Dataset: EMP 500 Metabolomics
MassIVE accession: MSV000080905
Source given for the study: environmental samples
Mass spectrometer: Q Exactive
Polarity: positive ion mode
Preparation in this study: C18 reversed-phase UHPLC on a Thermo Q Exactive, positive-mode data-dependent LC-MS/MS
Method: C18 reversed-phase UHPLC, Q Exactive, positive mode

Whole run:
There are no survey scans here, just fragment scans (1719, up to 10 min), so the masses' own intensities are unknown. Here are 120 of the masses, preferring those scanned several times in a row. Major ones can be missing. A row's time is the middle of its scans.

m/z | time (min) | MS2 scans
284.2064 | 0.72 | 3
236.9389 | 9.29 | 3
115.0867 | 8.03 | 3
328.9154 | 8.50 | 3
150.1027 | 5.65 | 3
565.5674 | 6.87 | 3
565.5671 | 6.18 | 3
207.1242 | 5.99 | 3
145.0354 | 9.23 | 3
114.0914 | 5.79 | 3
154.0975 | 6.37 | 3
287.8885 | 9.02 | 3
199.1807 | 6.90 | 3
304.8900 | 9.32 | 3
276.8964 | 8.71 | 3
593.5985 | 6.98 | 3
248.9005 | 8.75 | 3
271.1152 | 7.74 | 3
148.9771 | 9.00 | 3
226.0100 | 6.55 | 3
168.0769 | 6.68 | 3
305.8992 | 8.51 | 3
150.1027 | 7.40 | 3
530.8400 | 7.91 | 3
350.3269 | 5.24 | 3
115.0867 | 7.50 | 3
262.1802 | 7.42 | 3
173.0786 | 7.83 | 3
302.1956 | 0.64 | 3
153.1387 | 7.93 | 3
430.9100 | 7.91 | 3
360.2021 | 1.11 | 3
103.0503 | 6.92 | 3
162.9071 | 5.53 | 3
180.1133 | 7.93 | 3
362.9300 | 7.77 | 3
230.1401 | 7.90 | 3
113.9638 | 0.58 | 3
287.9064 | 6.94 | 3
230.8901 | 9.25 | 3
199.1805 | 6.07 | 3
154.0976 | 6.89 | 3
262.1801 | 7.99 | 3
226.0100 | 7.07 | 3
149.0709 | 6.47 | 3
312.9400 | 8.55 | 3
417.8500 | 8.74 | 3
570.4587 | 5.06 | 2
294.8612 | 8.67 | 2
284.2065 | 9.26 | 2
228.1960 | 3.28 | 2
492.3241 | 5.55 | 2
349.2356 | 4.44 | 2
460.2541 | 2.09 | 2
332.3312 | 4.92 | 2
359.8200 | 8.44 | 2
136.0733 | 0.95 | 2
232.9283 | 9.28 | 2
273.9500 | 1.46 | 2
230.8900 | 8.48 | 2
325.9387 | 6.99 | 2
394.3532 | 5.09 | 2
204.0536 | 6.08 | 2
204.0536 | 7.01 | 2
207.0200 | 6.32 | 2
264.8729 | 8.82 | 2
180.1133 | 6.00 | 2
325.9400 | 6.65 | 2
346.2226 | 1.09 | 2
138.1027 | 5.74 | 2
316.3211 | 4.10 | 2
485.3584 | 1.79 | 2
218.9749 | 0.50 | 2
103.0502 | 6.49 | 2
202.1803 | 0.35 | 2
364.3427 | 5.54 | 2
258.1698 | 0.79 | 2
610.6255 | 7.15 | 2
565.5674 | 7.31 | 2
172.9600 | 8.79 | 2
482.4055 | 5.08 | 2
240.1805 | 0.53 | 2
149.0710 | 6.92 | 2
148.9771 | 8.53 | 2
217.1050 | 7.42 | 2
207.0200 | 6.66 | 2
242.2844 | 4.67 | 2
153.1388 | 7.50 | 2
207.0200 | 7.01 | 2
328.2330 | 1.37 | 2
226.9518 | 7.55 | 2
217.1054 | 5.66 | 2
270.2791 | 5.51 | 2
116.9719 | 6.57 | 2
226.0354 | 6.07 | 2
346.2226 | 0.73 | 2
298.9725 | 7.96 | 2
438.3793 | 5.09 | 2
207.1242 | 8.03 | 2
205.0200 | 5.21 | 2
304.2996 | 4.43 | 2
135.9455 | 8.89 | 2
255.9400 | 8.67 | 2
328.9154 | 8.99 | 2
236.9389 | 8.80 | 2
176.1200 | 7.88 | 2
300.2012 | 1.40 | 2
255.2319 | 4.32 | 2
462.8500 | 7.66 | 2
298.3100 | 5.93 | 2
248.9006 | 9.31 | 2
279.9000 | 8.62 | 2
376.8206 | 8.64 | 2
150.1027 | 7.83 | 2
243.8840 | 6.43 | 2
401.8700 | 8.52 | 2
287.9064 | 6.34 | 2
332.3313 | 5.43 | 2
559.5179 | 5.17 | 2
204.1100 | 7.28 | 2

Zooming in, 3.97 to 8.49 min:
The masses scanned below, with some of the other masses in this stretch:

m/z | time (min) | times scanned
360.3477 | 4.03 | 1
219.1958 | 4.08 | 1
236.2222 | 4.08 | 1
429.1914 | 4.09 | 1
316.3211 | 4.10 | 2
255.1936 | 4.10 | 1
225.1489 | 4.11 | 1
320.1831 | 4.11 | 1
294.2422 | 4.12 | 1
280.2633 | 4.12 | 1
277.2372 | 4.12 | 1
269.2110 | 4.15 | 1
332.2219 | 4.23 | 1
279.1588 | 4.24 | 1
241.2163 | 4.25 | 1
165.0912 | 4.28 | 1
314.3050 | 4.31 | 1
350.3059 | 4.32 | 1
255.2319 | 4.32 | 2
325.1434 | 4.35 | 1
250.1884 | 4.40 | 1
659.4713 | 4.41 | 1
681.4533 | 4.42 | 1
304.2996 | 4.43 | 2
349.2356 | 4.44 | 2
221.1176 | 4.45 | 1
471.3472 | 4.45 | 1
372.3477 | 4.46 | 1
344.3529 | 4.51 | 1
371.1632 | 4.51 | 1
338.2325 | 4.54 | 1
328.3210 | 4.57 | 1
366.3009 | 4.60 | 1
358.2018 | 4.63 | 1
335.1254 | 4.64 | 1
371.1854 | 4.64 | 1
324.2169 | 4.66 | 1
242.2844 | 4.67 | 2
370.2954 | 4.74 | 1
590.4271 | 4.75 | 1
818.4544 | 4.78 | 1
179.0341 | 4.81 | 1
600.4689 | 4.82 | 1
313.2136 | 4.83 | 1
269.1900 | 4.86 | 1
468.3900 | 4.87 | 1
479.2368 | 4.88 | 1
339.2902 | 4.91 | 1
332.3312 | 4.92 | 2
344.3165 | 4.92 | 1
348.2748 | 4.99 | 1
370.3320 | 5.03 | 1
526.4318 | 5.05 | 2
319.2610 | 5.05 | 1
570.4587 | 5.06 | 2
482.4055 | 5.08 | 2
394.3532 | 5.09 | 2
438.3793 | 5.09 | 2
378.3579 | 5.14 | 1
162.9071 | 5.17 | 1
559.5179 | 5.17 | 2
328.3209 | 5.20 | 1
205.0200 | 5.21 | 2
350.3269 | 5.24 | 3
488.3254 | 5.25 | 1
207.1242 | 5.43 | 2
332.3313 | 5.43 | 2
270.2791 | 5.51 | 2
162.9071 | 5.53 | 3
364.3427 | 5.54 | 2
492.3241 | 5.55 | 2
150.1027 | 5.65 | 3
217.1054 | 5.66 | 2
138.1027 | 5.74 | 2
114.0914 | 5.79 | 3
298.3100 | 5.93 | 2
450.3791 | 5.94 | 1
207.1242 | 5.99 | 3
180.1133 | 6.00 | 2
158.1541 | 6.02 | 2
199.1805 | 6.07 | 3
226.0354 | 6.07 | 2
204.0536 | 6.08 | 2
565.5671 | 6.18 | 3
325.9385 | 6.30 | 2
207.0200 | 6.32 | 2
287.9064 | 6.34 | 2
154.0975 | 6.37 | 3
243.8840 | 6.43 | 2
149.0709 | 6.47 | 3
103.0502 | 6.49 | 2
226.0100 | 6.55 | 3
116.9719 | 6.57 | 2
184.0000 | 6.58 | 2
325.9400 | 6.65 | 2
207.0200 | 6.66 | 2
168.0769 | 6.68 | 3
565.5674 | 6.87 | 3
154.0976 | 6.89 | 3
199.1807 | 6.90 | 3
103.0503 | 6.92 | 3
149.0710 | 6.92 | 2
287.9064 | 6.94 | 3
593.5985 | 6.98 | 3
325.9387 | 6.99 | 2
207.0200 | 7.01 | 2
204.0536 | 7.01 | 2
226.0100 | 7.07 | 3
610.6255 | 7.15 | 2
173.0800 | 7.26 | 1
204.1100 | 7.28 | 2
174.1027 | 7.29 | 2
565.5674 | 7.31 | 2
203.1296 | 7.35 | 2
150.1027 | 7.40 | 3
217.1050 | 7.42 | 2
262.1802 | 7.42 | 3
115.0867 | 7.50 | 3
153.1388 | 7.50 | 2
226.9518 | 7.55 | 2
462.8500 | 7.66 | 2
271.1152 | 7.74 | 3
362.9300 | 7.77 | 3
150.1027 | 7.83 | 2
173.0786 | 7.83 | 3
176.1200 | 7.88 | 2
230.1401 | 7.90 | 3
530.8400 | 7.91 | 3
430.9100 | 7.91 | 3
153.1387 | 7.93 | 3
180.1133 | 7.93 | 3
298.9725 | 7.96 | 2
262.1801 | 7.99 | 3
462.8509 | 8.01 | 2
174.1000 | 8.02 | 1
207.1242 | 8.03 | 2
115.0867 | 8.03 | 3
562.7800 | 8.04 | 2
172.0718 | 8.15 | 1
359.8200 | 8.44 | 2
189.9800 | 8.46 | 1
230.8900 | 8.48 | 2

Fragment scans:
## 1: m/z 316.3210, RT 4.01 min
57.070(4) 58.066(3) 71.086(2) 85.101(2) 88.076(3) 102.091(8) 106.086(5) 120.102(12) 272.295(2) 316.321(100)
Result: Composition C19H42NO2+; not identified further.
Annotated peaks: 57.070 C4H9+; 71.086 C5H11+; 85.101 C6H13+; 272.295 C17H38NO+ (C2H4O lost); 316.321 C19H42NO2+ (precursor)

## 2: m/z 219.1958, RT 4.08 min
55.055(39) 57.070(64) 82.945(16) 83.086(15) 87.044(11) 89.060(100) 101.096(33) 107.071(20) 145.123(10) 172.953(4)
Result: Composition C12H27O3+; not identified further. Class: Organooxygen compounds.
Annotated peaks: 55.055 C4H7+; 57.070 C4H9+; 83.086 C6H11+; 87.044 C4H7O2+; 101.096 C6H13O+; 107.071 C4H11O3+; 145.123 C8H17O2+ (C4H10O lost)

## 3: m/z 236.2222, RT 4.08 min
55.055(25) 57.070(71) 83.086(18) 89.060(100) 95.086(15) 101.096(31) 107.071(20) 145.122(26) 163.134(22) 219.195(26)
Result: [M+NH4]+ of C12H26O3, probably 1-[2-(2-butoxyethoxy)ethoxy]butane, CCCCOCCOCCOCCCC. Class: Organooxygen compounds.
Annotated peaks: 55.055 C4H7+; 57.070 C4H9+ (*CCCC); 83.086 C6H11+; 95.086 C7H11+; 101.096 C6H13O+ (*CCOCCCC); 107.071 C4H11O3+; 163.134 C8H19O3+ (*OCCOCCOCCCC); 219.195 C12H27O3+ (NH3 lost)
Structure candidates for C12H26O3 [M+NH4]+, most likely first: 1-[2-(2-butoxyethoxy)ethoxy]butane, CCCCOCCOCCOCCCC 0.75; other 0.25

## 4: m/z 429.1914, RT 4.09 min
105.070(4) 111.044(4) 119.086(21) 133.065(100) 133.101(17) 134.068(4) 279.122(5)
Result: Best ion formula, uncertain: C24H29O7+.
Annotated peaks: 105.070 C8H9+; 111.044 C6H7O2+; 119.086 C9H11+; 133.065 C9H9O+; 133.101 C10H13+; 279.122 C15H19O5+

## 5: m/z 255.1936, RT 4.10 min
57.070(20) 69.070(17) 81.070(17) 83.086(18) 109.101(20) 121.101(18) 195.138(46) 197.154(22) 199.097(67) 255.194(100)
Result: Low-mass fragments fit 121.101 C9H13+, 109.101 C8H13+, 57.070 C4H9+. Formula: undetermined. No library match.

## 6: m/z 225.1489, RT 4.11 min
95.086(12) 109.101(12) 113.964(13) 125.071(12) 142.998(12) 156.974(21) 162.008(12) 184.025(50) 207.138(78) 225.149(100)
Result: Best ion formula, uncertain: C13H21O3+.

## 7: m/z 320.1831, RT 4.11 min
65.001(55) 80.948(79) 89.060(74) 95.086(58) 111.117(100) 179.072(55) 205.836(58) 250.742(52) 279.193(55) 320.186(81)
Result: Composition C16H27NNaO4+; not identified further. This ion alone may not settle the call.

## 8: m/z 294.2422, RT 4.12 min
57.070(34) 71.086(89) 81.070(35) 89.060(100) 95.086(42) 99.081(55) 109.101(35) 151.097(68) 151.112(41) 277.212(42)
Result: Composition C18H32NO2+; not identified further.
Annotated peaks: 57.070 C4H9+; 71.086 C5H11+; 81.070 C6H9+; 95.086 C7H11+; 99.081 C6H11O+; 109.101 C8H13+; 151.112 C10H15O+

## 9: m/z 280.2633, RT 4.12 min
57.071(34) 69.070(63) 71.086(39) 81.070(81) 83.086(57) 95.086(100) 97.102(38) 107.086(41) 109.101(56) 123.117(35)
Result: Composition C18H34NO+; not identified further. Class: Fatty Acyls.
Annotated peaks: 57.071 C4H9+; 69.070 C5H9+; 71.086 C5H11+; 81.070 C6H9+; 83.086 C6H11+; 95.086 C7H11+; 97.102 C7H13+; 107.086 C8H11+; 109.101 C8H13+; 123.117 C9H15+

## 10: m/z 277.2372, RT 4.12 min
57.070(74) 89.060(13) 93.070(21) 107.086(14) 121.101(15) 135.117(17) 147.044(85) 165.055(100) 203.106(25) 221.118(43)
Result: Ion C15H33O4+, likely [M+H]+ of C15H32O4; structure open.

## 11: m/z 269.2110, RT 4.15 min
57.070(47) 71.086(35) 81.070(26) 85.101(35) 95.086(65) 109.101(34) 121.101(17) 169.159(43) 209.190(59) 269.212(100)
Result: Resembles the [M+H-H2O]+ spectrum of 8-hydroxy-8-(3-octyloxiran-2-yl)octanoic acid (CCCCCCCCC1OC1C(O)CCCCCCC(=O)O, m/z 297.2424); the precursor differs by -C2H4. 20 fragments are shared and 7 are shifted. Ion formula C16H29O3+. Treat the relationship as a lead only.
Annotated peaks: 57.070 C4H9+; 71.086 C5H11+; 81.070 C6H9+; 85.101 C6H13+; 95.086 C7H11+; 109.101 C8H13+; 121.101 C9H13+; 269.212 C16H29O3+ (precursor)

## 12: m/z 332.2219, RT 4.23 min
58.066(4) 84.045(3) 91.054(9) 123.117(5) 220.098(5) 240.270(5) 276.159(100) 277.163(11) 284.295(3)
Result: Composition C20H30NO3+; not identified further.
Annotated peaks: 91.054 C7H7+; 123.117 C9H15+; 220.098 C12H14NO3+; 276.159 C16H22NO3+ (C4H8 lost)

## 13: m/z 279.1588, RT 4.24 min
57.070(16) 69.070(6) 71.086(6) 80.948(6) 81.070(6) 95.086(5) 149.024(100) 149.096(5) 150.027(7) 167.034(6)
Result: Ion C16H23O4+, likely [M+H]+ of C16H22O4; structure open. Class: Benzene and substituted derivatives.
Annotated peaks: 57.070 C4H9+; 69.070 C5H9+; 71.086 C5H11+; 81.070 C6H9+; 95.086 C7H11+; 149.024 C8H5O3+; 149.096 C10H13O+; 167.034 C8H7O4+

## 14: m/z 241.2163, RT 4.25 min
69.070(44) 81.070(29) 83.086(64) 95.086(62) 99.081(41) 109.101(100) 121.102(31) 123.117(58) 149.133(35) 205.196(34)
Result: Ion C15H29O2+, likely [M+H]+ of C15H28O2; structure open.
Annotated peaks: 69.070 C5H9+; 81.070 C6H9+; 83.086 C6H11+; 95.086 C7H11+; 99.081 C6H11O+; 109.101 C8H13+; 121.102 C9H13+; 123.117 C9H15+; 205.196 C15H25+ (2 H2O lost)

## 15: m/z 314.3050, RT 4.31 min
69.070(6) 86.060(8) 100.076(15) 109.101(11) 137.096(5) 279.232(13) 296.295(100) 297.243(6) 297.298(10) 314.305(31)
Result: Ion C19H40NO2+, likely [M+H]+ of C19H39NO2; structure open.
Annotated peaks: 69.070 C5H9+; 86.060 C4H8NO+; 100.076 C5H10NO+; 109.101 C8H13+; 137.096 C9H13O+; 296.295 C19H38NO+ (H2O lost); 314.305 C19H40NO2+ (precursor)

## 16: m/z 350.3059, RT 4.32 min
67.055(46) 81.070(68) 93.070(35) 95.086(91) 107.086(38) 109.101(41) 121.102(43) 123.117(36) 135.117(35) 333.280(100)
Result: Composition C22H40NO2+; not identified further.
Annotated peaks: 67.055 C5H7+; 81.070 C6H9+; 93.070 C7H9+; 95.086 C7H11+; 107.086 C8H11+; 109.101 C8H13+; 121.102 C9H13+; 123.117 C9H15+; 135.117 C10H15+; 333.280 C22H37O2+ (NH3 lost)

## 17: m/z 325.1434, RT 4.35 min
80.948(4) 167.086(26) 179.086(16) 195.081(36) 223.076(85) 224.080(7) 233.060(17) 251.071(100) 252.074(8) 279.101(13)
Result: Ion C20H21O4+, likely [M+H]+ of C20H20O4; structure open.
Annotated peaks: 167.086 C13H11+; 179.086 C14H11+; 195.081 C14H11O+; 223.076 C15H11O2+; 251.071 C16H11O3+ (C4H10O lost); 279.101 C18H15O3+ (C2H6O lost)

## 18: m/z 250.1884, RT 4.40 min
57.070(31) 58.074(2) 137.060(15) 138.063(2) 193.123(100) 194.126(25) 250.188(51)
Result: Ion C16H25O2+, likely [M+H]+ of C16H24O2; structure open. What was isolated is the M+1 isotope of that ion.

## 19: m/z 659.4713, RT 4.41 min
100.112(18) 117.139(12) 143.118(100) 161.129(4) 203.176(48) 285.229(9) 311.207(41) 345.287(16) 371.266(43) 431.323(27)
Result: Ion C32H63N6O8+, likely [M+H]+ of C32H62N6O8; structure open. Class: Organic carbonic acids and derivatives.
Annotated peaks: 100.112 C6H14N+; 117.139 C6H17N2+; 143.118 C7H15N2O+; 161.129 C7H17N2O2+; 203.176 C10H23N2O2+; 285.229 C14H29N4O2+; 345.287 C17H37N4O3+; 371.266 C18H35N4O4+; 431.323 C21H43N4O5+
Structure candidates for C32H62N6O8 [M+H]+, most likely first: CC(C)OC(=O)NCCCCCCNC(=O)N(CCCCCCNC(=O)OC(C)C)C(=O)NCCCCCCNC(=O)OC(C)C (in silico) 0.21; other 0.79

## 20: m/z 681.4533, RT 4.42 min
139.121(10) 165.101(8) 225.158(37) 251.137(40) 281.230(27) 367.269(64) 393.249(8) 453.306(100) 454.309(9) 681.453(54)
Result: Appears at about the same time as scan 19, and the two masses fit one molecule, C32H62N6O8, as [M+H]+ there and [M+Na]+ here. So this ion is probably C32H62N6NaO8+.
Annotated peaks: 139.121 C6H16N2Na+; 165.101 C7H14N2NaO+; 225.158 C10H22N2NaO2+; 681.453 C32H62N6NaO8+ (precursor)

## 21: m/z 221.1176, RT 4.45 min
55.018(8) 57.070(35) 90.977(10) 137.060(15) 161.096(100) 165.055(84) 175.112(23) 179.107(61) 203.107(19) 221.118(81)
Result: Composition C13H17O3+; not identified further.
Annotated peaks: 55.018 C3H3O+; 57.070 C4H9+; 137.060 C8H9O2+ (C5H8O lost); 161.096 C11H13O+ (C2H4O2 lost); 165.055 C9H9O3+ (C4H8 lost); 175.112 C12H15O+ (CH2O2 lost); 179.107 C11H15O2+ (C2H2O lost); 203.107 C13H15O2+ (H2O lost); 221.118 C13H17O3+ (precursor)

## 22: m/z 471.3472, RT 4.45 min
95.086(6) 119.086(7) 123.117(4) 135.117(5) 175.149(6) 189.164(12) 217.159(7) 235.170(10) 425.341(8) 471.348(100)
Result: [M+H]+ of C30H46O4. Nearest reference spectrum enoxolone, CC1(C(=O)O)CCC2(C)CCC3(C)C(=CC(=O)C4C5(C)CCC(O)C(C)(C)C5CCC43C)C2C1; the fit is partial, so an isomer is as likely. The isomer CC1(C(=O)O)CCC2(C)CCC3(C)C(=C2C1)CC(=O)C1C2(C)CCC(O)C(C)(C)C2CCC13C fits about as well. Class: Prenol lipids.
Annotated peaks: 95.086 C7H11+; 119.086 C9H11+; 123.117 C9H15+; 135.117 C10H15+; 175.149 C13H19+; 189.164 C14H21+; 217.159 C15H21O+; 235.170 C15H23O2+; 425.341 C29H45O2+ (CH2O2 lost); 471.348 C30H47O4+ (precursor)

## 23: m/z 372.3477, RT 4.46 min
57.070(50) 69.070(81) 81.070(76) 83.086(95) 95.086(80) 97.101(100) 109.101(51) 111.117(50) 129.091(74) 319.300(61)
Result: Composition C22H46NO3+; not identified further.
Annotated peaks: 57.070 C4H9+; 69.070 C5H9+; 81.070 C6H9+; 83.086 C6H11+; 95.086 C7H11+; 97.101 C7H13+; 109.101 C8H13+; 111.117 C8H15+; 129.091 C7H13O2+; 319.300 C22H39O+ (2 H2O + NH3 lost)

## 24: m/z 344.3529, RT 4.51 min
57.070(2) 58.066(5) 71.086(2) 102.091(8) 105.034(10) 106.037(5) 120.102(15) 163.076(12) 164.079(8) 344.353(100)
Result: Tentatively hexadecyl-bis(2-hydroxyethyl)-methylazanium, CCCCCCCCCCCCCCCC[N+](C)(CCO)CCO or a related isomer (C21H46NO2, [M]+).

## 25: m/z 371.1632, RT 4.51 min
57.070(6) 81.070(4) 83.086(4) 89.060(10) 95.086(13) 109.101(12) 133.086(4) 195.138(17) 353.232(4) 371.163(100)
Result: Low-mass fragments fit 133.086 C6H13O3+, 109.101 C8H13+, 95.086 C7H11+, 89.060 C4H9O2+, 83.086 C6H11+, 81.070 C6H9+, 57.070 C4H9+. Formula candidates: C17H27N2O5S+ 0.24. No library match.

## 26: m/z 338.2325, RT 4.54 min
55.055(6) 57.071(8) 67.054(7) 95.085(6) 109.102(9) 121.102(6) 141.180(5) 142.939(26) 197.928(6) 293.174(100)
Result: Best ion formula, uncertain: C19H32NO4+.
Annotated peaks: 55.055 C4H7+; 57.071 C4H9+; 67.054 C5H7+; 95.085 C7H11+; 109.102 C8H13+; 121.102 C9H13+; 293.174 C17H25O4+ (C2H7N lost)

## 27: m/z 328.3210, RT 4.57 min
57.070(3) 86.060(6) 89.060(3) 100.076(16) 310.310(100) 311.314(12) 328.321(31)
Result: Ion C20H42NO2+, likely [M+H]+ of C20H41NO2; structure open.
Annotated peaks: 86.060 C4H8NO+; 100.076 C5H10NO+; 310.310 C20H40NO+ (H2O lost); 328.321 C20H42NO2+ (precursor)

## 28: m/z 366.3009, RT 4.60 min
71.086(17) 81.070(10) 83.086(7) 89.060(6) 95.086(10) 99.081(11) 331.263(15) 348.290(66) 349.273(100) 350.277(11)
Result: Composition C22H40NO3+; not identified further.
Annotated peaks: 71.086 C5H11+; 81.070 C6H9+; 83.086 C6H11+; 95.086 C7H11+; 99.081 C6H11O+; 331.263 C22H35O2+ (H2O + NH3 lost); 348.290 C22H38NO2+ (H2O lost); 349.273 C22H37O3+ (NH3 lost)

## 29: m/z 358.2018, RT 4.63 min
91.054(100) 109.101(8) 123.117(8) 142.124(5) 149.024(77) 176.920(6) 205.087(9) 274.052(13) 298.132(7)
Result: Composition C21H28NO4+; not identified further. Class: Benzene and substituted derivatives.
Annotated peaks: 91.054 C7H7+; 109.101 C8H13+; 123.117 C9H15+; 149.024 C8H5O3+; 205.087 C12H13O3+

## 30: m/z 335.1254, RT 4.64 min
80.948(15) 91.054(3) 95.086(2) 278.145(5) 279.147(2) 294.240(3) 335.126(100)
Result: Composition C19H20NaO4+; not identified further. This ion alone may not settle the call.

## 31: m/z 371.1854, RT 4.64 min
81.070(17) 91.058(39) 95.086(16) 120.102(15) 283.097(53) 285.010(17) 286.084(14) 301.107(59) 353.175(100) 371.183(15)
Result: Composition C22H27O5+; not identified further.
Annotated peaks: 81.070 C6H9+; 95.086 C7H11+; 283.097 C17H15O4+ (C5H12O lost); 286.084 C16H14O5+•; 301.107 C17H17O5+ (C5H10 lost); 353.175 C22H25O4+ (H2O lost); 371.183 C22H27O5+ (precursor)

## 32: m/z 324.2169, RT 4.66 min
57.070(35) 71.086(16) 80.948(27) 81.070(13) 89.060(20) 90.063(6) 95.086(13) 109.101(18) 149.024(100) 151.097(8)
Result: Composition C18H30NO4+; not identified further. Class: Benzene and substituted derivatives.
Annotated peaks: 57.070 C4H9+; 71.086 C5H11+; 81.070 C6H9+; 95.086 C7H11+; 109.101 C8H13+; 149.024 C8H5O3+; 151.097 C6H15O4+
Structure candidates for C18H26O4 [M+NH4]+, most likely first: Dipentyl phthalate, CCCCCOC(=O)c1ccccc1C(=O)OCCCCC 0.10; other 0.90

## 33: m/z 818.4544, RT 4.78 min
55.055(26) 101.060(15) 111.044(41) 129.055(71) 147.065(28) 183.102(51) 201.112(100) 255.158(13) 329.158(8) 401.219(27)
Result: Tentatively O=C1CCCCC(=O)OCCCCOC(=O)CCCCC(=O)OCCCCOC(=O)CCCCC(=O)OCCCCOC(=O)CCCCC(=O)OCCCCO1 (C40H64O16, [M+NH4]+).
Annotated peaks: 55.055 C4H7+; 101.060 C5H9O2+; 111.044 C6H7O2+; 129.055 C6H9O3+; 147.065 C6H11O4+; 183.102 C10H15O3+; 201.112 C10H17O4+; 255.158 C14H23O4+; 401.219 C20H33O8+
Structure candidates for C40H64O16 [M+NH4]+, most likely first: O=C1CCCCC(=O)OCCCCOC(=O)CCCCC(=O)OCCCCOC(=O)CCCCC(=O)OCCCCOC(=O)CCCCC(=O)OCCCCO1 0.59; other 0.41

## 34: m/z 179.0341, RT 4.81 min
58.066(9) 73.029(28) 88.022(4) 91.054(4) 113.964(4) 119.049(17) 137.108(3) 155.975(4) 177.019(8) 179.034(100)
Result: Composition C9H7O4+; not identified further.

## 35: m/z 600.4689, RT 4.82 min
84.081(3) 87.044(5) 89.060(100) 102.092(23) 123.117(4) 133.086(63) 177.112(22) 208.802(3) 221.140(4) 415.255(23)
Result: Composition C30H66NO10+; not identified further. Class: Organooxygen compounds.
Annotated peaks: 87.044 C4H7O2+; 89.060 C4H9O2+; 133.086 C6H13O3+; 177.112 C8H17O4+; 415.255 C18H39O10+

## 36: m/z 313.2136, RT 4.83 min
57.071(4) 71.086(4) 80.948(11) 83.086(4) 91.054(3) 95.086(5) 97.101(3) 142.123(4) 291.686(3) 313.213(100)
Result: Composition C19H30NaO2+; not identified further. Class: Fatty Acyls. This ion alone may not settle the call.
Annotated peaks: 57.071 C4H9+; 71.086 C5H11+; 83.086 C6H11+; 91.054 C7H7+; 95.086 C7H11+; 97.101 C7H13+; 313.213 C19H30NaO2+ (precursor)

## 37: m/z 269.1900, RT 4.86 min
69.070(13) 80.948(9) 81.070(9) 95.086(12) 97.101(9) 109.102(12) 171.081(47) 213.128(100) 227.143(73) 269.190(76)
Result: Composition C19H25O+; not identified further.
Annotated peaks: 69.070 C5H9+; 81.070 C6H9+; 95.086 C7H11+; 97.101 C7H13+; 109.102 C8H13+; 171.081 C12H11O+ (C7H14 lost); 213.128 C15H17O+ (C4H8 lost); 227.143 C16H19O+ (C3H6 lost); 269.190 C19H25O+ (precursor)
Structure candidates for C19H24O [M+H]+, most likely first: CC1CCCC2(C)C1=CC(=O)c1cc(C(C)C)ccc12 0.10; other 0.90

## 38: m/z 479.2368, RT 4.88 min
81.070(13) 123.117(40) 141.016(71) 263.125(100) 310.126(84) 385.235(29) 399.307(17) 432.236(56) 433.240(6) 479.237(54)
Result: Ion C22H36N2NaO8+, likely [M+Na]+ of C22H36N2O8; structure open. Class: Prenol lipids.
Annotated peaks: 81.070 C6H9+; 123.117 C9H15+; 141.016 C4H6NaO4+; 310.126 C13H21NNaO6+; 385.235 C19H33N2O6+ (C3H3NaO2 lost); 479.237 C22H36N2NaO8+ (precursor)

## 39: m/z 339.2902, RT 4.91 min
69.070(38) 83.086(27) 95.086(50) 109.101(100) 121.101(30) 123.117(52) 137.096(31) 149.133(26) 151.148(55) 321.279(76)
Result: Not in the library, but it fragments like FA 18:2 offset by +58.0419 = +C3H6O. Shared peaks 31, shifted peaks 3. Likely C21H38O3, observed as [M+H]+. The scaffold is a hypothesis.
Annotated peaks: 69.070 C5H9+; 83.086 C6H11+; 95.086 C7H11+; 109.101 C8H13+; 121.101 C9H13+; 123.117 C9H15+; 137.096 C9H13O+; 149.133 C11H17+; 151.148 C11H19+; 321.279 C21H37O2+ (H2O lost)

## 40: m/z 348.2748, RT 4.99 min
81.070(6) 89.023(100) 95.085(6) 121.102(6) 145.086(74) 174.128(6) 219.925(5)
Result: Composition C18H38NO5+; not identified further.
Annotated peaks: 81.070 C6H9+; 89.023 C3H5O3+; 95.085 C7H11+; 121.102 C9H13+; 145.086 C7H13O3+; 174.128 C12H16N+

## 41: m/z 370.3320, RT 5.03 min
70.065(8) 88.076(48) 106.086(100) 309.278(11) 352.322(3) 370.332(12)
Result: Level 3: C22H43NO3 | [M+H]+ | FA 18:1 amide of diethanolamine or isomer. The chain is known only by its carbons and double bonds. Belongs to N-acyl amide.
Annotated peaks: 70.065 C4H8N+; 88.076 C4H10NO+; 106.086 C4H12NO2+; 309.278 C20H37O2+ (C2H7NO lost); 352.322 C22H42NO2+ (H2O lost); 370.332 C22H44NO3+ (precursor)

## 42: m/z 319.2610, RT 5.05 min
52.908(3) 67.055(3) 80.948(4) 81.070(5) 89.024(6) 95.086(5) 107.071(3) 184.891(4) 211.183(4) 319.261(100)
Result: Composition C19H36NaO2+; not identified further. This ion alone may not settle the call.

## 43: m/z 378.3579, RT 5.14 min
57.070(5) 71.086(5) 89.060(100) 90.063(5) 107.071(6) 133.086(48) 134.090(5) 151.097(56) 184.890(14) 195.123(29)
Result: Ion C21H48NO4+, likely [M+NH4]+ of C21H44O4; structure open. Class: Organooxygen compounds.
Annotated peaks: 57.070 C4H9+; 71.086 C5H11+; 107.071 C4H11O3+; 151.097 C6H15O4+
Structure candidates for C21H44O4 [M+NH4]+, most likely first: 2-[2-(2-pentadecoxyethoxy)ethoxy]ethanol, CCCCCCCCCCCCCCCOCCOCCOCCO 0.48; other 0.52

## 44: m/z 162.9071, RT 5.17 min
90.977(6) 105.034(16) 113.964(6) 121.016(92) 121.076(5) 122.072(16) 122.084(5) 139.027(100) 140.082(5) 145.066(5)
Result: Formula: undetermined. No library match.

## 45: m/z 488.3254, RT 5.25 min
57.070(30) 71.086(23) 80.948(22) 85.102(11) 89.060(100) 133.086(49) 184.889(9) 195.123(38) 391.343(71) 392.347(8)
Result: Likely CCCCCCCCCCCCCCOCCOCCOCCOCCOS(=O)(=O)O or a close isomer (C22H46O8S, [M+NH4]+). Class: Organic sulfuric acids and derivatives.
Annotated peaks: 57.070 C4H9+; 71.086 C5H11+; 85.102 C6H13+; 89.060 C4H9O2+; 133.086 C6H13O3+; 195.123 C8H19O5+; 391.343 C22H47O5+ (H3NO3S lost)

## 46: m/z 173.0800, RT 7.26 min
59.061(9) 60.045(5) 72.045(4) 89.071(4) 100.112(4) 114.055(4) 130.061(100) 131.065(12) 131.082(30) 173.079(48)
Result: Low-mass fragments fit 131.082 C5H11N2O2+. Formula: undetermined. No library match.

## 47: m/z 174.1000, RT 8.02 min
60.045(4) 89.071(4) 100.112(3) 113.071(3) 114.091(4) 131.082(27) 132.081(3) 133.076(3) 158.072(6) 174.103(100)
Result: Low-mass fragments fit 131.082 C5H11N2O2+, 113.071 C5H9N2O+, 100.112 C6H14N+, 89.071 C3H9N2O+. Formula: undetermined. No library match.

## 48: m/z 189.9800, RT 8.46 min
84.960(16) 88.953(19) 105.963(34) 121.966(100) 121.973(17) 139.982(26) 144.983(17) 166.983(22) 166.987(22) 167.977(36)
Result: Reads as inorganic or metal-containing ion.

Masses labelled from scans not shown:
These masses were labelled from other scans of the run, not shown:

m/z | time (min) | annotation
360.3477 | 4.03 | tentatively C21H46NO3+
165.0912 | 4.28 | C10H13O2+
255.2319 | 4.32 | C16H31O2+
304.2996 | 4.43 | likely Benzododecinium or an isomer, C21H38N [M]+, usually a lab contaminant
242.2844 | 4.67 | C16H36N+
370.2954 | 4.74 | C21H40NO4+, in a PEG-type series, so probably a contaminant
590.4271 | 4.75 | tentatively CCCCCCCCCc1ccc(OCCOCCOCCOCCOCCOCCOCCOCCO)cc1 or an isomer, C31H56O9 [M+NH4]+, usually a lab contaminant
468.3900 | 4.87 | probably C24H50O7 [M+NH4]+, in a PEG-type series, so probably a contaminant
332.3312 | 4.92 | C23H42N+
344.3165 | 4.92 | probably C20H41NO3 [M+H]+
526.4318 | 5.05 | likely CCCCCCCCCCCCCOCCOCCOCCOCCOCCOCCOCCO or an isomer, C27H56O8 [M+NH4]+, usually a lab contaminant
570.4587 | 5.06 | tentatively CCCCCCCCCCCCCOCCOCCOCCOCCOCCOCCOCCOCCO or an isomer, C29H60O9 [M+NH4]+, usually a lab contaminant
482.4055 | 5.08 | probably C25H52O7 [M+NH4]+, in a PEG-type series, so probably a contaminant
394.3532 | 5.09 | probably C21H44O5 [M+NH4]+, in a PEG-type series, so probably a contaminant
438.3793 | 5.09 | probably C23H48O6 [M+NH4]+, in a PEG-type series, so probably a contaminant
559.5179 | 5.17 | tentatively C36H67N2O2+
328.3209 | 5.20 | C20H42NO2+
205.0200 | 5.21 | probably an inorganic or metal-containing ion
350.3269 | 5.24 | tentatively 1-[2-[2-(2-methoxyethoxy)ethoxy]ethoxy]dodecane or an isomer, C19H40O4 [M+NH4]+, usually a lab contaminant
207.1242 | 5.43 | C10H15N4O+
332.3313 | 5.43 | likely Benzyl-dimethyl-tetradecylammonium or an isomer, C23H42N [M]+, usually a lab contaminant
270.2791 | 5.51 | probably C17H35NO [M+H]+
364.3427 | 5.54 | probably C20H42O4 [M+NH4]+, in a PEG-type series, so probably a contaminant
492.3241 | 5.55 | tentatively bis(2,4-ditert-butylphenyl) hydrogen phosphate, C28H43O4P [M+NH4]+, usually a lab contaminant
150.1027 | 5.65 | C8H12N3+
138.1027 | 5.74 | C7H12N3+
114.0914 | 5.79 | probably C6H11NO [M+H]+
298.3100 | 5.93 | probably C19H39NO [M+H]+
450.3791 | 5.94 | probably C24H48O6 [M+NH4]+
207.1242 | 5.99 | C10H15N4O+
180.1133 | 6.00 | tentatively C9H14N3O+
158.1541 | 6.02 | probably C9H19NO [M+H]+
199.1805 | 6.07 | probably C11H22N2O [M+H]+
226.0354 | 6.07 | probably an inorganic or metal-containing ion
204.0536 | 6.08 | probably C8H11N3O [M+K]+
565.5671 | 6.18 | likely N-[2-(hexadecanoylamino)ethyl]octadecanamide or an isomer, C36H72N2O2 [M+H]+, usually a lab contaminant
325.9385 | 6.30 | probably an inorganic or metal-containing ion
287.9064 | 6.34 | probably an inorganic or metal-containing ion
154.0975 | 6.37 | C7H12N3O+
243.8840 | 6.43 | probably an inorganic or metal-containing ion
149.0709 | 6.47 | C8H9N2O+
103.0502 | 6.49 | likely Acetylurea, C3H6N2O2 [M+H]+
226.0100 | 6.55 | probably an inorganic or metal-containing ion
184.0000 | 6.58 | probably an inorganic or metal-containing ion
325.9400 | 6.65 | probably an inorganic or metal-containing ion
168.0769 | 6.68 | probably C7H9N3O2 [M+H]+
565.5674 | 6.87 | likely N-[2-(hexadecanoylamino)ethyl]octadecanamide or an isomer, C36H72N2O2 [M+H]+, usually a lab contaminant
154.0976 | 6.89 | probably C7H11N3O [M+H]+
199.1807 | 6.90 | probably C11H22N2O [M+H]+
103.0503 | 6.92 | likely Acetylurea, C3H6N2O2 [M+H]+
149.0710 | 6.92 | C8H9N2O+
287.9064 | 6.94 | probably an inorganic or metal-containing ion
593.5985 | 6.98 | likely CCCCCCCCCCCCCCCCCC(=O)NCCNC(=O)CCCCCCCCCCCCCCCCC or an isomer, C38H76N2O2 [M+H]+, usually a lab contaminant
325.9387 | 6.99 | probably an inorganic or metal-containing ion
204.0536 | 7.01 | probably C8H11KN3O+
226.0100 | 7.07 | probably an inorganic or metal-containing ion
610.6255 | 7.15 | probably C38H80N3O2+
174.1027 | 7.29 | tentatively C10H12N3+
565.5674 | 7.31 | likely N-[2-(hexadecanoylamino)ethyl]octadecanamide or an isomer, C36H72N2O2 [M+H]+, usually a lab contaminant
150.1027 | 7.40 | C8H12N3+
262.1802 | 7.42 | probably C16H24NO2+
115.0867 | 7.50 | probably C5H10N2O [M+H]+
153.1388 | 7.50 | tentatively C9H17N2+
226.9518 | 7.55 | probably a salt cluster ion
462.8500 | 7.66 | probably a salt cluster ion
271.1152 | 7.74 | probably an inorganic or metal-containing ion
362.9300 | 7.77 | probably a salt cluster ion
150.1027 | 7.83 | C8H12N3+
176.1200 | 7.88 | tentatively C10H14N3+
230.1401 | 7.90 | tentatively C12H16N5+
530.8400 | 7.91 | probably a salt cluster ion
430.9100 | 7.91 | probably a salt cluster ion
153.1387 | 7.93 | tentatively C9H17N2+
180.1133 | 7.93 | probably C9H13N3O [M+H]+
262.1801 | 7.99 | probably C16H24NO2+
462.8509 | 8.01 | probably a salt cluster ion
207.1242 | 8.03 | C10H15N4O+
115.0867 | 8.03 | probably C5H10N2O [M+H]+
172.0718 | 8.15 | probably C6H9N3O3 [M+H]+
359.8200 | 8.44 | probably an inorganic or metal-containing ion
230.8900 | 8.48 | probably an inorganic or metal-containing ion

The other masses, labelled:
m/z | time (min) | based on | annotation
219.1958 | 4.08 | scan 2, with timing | probably [M+H]+ of the molecule that gives 236.2222 (likely 1-[2-(2-butoxyethoxy)ethoxy]butane), usually a lab contaminant
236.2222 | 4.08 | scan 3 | likely 1-[2-(2-butoxyethoxy)ethoxy]butane, C12H26O3 [M+NH4]+, usually a lab contaminant
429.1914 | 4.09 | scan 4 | tentatively C24H29O7+
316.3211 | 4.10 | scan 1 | C19H42NO2+
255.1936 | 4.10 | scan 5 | unknown
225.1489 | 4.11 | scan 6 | tentatively C13H21O3+
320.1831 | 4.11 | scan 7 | probably C16H27NNaO4+
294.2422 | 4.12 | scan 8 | C18H32NO2+
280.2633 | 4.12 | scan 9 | C18H34NO+
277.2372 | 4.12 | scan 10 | probably C15H32O4 [M+H]+
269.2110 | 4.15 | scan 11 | C16H29O3+
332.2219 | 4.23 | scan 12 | C20H30NO3+
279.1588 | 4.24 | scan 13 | probably C16H22O4 [M+H]+
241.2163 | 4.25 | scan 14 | probably C15H28O2 [M+H]+
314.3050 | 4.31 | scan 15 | probably C19H39NO2 [M+H]+
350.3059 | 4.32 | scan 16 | C22H40NO2+
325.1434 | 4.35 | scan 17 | probably C20H20O4 [M+H]+
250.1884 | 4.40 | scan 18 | perhaps an isotope peak of C16H25O2+
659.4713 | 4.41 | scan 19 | probably C32H62N6O8 [M+H]+
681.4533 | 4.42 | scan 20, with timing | probably [M+Na]+ of the molecule that gives 659.4713 (C32H62N6O8)
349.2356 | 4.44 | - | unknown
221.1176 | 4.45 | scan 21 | C13H17O3+
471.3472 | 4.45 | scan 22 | tentatively enoxolone or an isomer, C30H46O4 [M+H]+
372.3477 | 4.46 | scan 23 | C22H46NO3+
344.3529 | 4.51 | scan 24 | tentatively hexadecyl-bis(2-hydroxyethyl)-methylazanium or an isomer, C21H46NO2 [M]+, usually a lab contaminant
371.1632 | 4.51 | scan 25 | unknown
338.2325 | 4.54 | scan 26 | tentatively C19H32NO4+
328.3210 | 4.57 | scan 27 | probably C20H41NO2 [M+H]+
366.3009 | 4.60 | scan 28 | C22H40NO3+
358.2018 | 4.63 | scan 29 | C21H28NO4+
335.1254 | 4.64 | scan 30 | probably C19H20NaO4+
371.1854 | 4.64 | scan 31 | C22H27O5+
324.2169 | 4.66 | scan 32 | C18H30NO4+
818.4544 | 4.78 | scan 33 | tentatively O=C1CCCCC(=O)OCCCCOC(=O)CCCCC(=O)OCCCCOC(=O)CCCCC(=O)OCCCCOC(=O)CCCCC(=O)OCCCCO1, C40H64O16 [M+NH4]+, usually a lab contaminant
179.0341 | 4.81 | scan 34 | probably C9H7O4+
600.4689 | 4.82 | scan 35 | C30H66NO10+, in a PEG-type series, so probably a contaminant
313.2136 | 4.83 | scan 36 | probably C19H30NaO2+
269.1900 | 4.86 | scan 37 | C19H25O+
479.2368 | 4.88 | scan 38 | probably C22H36N2O8 [M+Na]+
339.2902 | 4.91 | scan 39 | probably C21H38O3 [M+H]+
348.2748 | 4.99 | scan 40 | C18H38NO5+
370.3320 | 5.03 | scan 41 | tentatively FA 18:1 amide of diethanolamine or an isomer, C22H43NO3 [M+H]+, usually a lab contaminant
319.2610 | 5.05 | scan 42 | probably C19H36NaO2+
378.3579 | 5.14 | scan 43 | probably C21H44O4 [M+NH4]+
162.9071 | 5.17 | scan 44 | unknown
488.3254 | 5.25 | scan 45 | likely CCCCCCCCCCCCCCOCCOCCOCCOCCOS(=O)(=O)O or an isomer, C22H46O8S [M+NH4]+, usually a lab contaminant
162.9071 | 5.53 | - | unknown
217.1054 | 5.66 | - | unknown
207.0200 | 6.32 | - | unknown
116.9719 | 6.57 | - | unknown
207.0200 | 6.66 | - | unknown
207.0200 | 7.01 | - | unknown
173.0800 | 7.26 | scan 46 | unknown
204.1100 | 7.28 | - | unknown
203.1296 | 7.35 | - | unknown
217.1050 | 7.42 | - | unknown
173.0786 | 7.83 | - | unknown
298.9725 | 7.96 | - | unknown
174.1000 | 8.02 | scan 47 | unknown
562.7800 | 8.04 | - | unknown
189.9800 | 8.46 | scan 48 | probably an inorganic or metal-containing ion

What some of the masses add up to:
- At 4.08 min, 2 masses probably come from one molecule, likely 1-[2-(2-butoxyethoxy)ethoxy]butane (C12H26O3), usually a lab contaminant: 236.2222 [M+NH4]+ and 219.1958 [M+H]+.
- At 4.41 min, 2 masses probably come from one molecule, C32H62N6O8: 659.4713 [M+H]+ and 681.4533 [M+Na]+.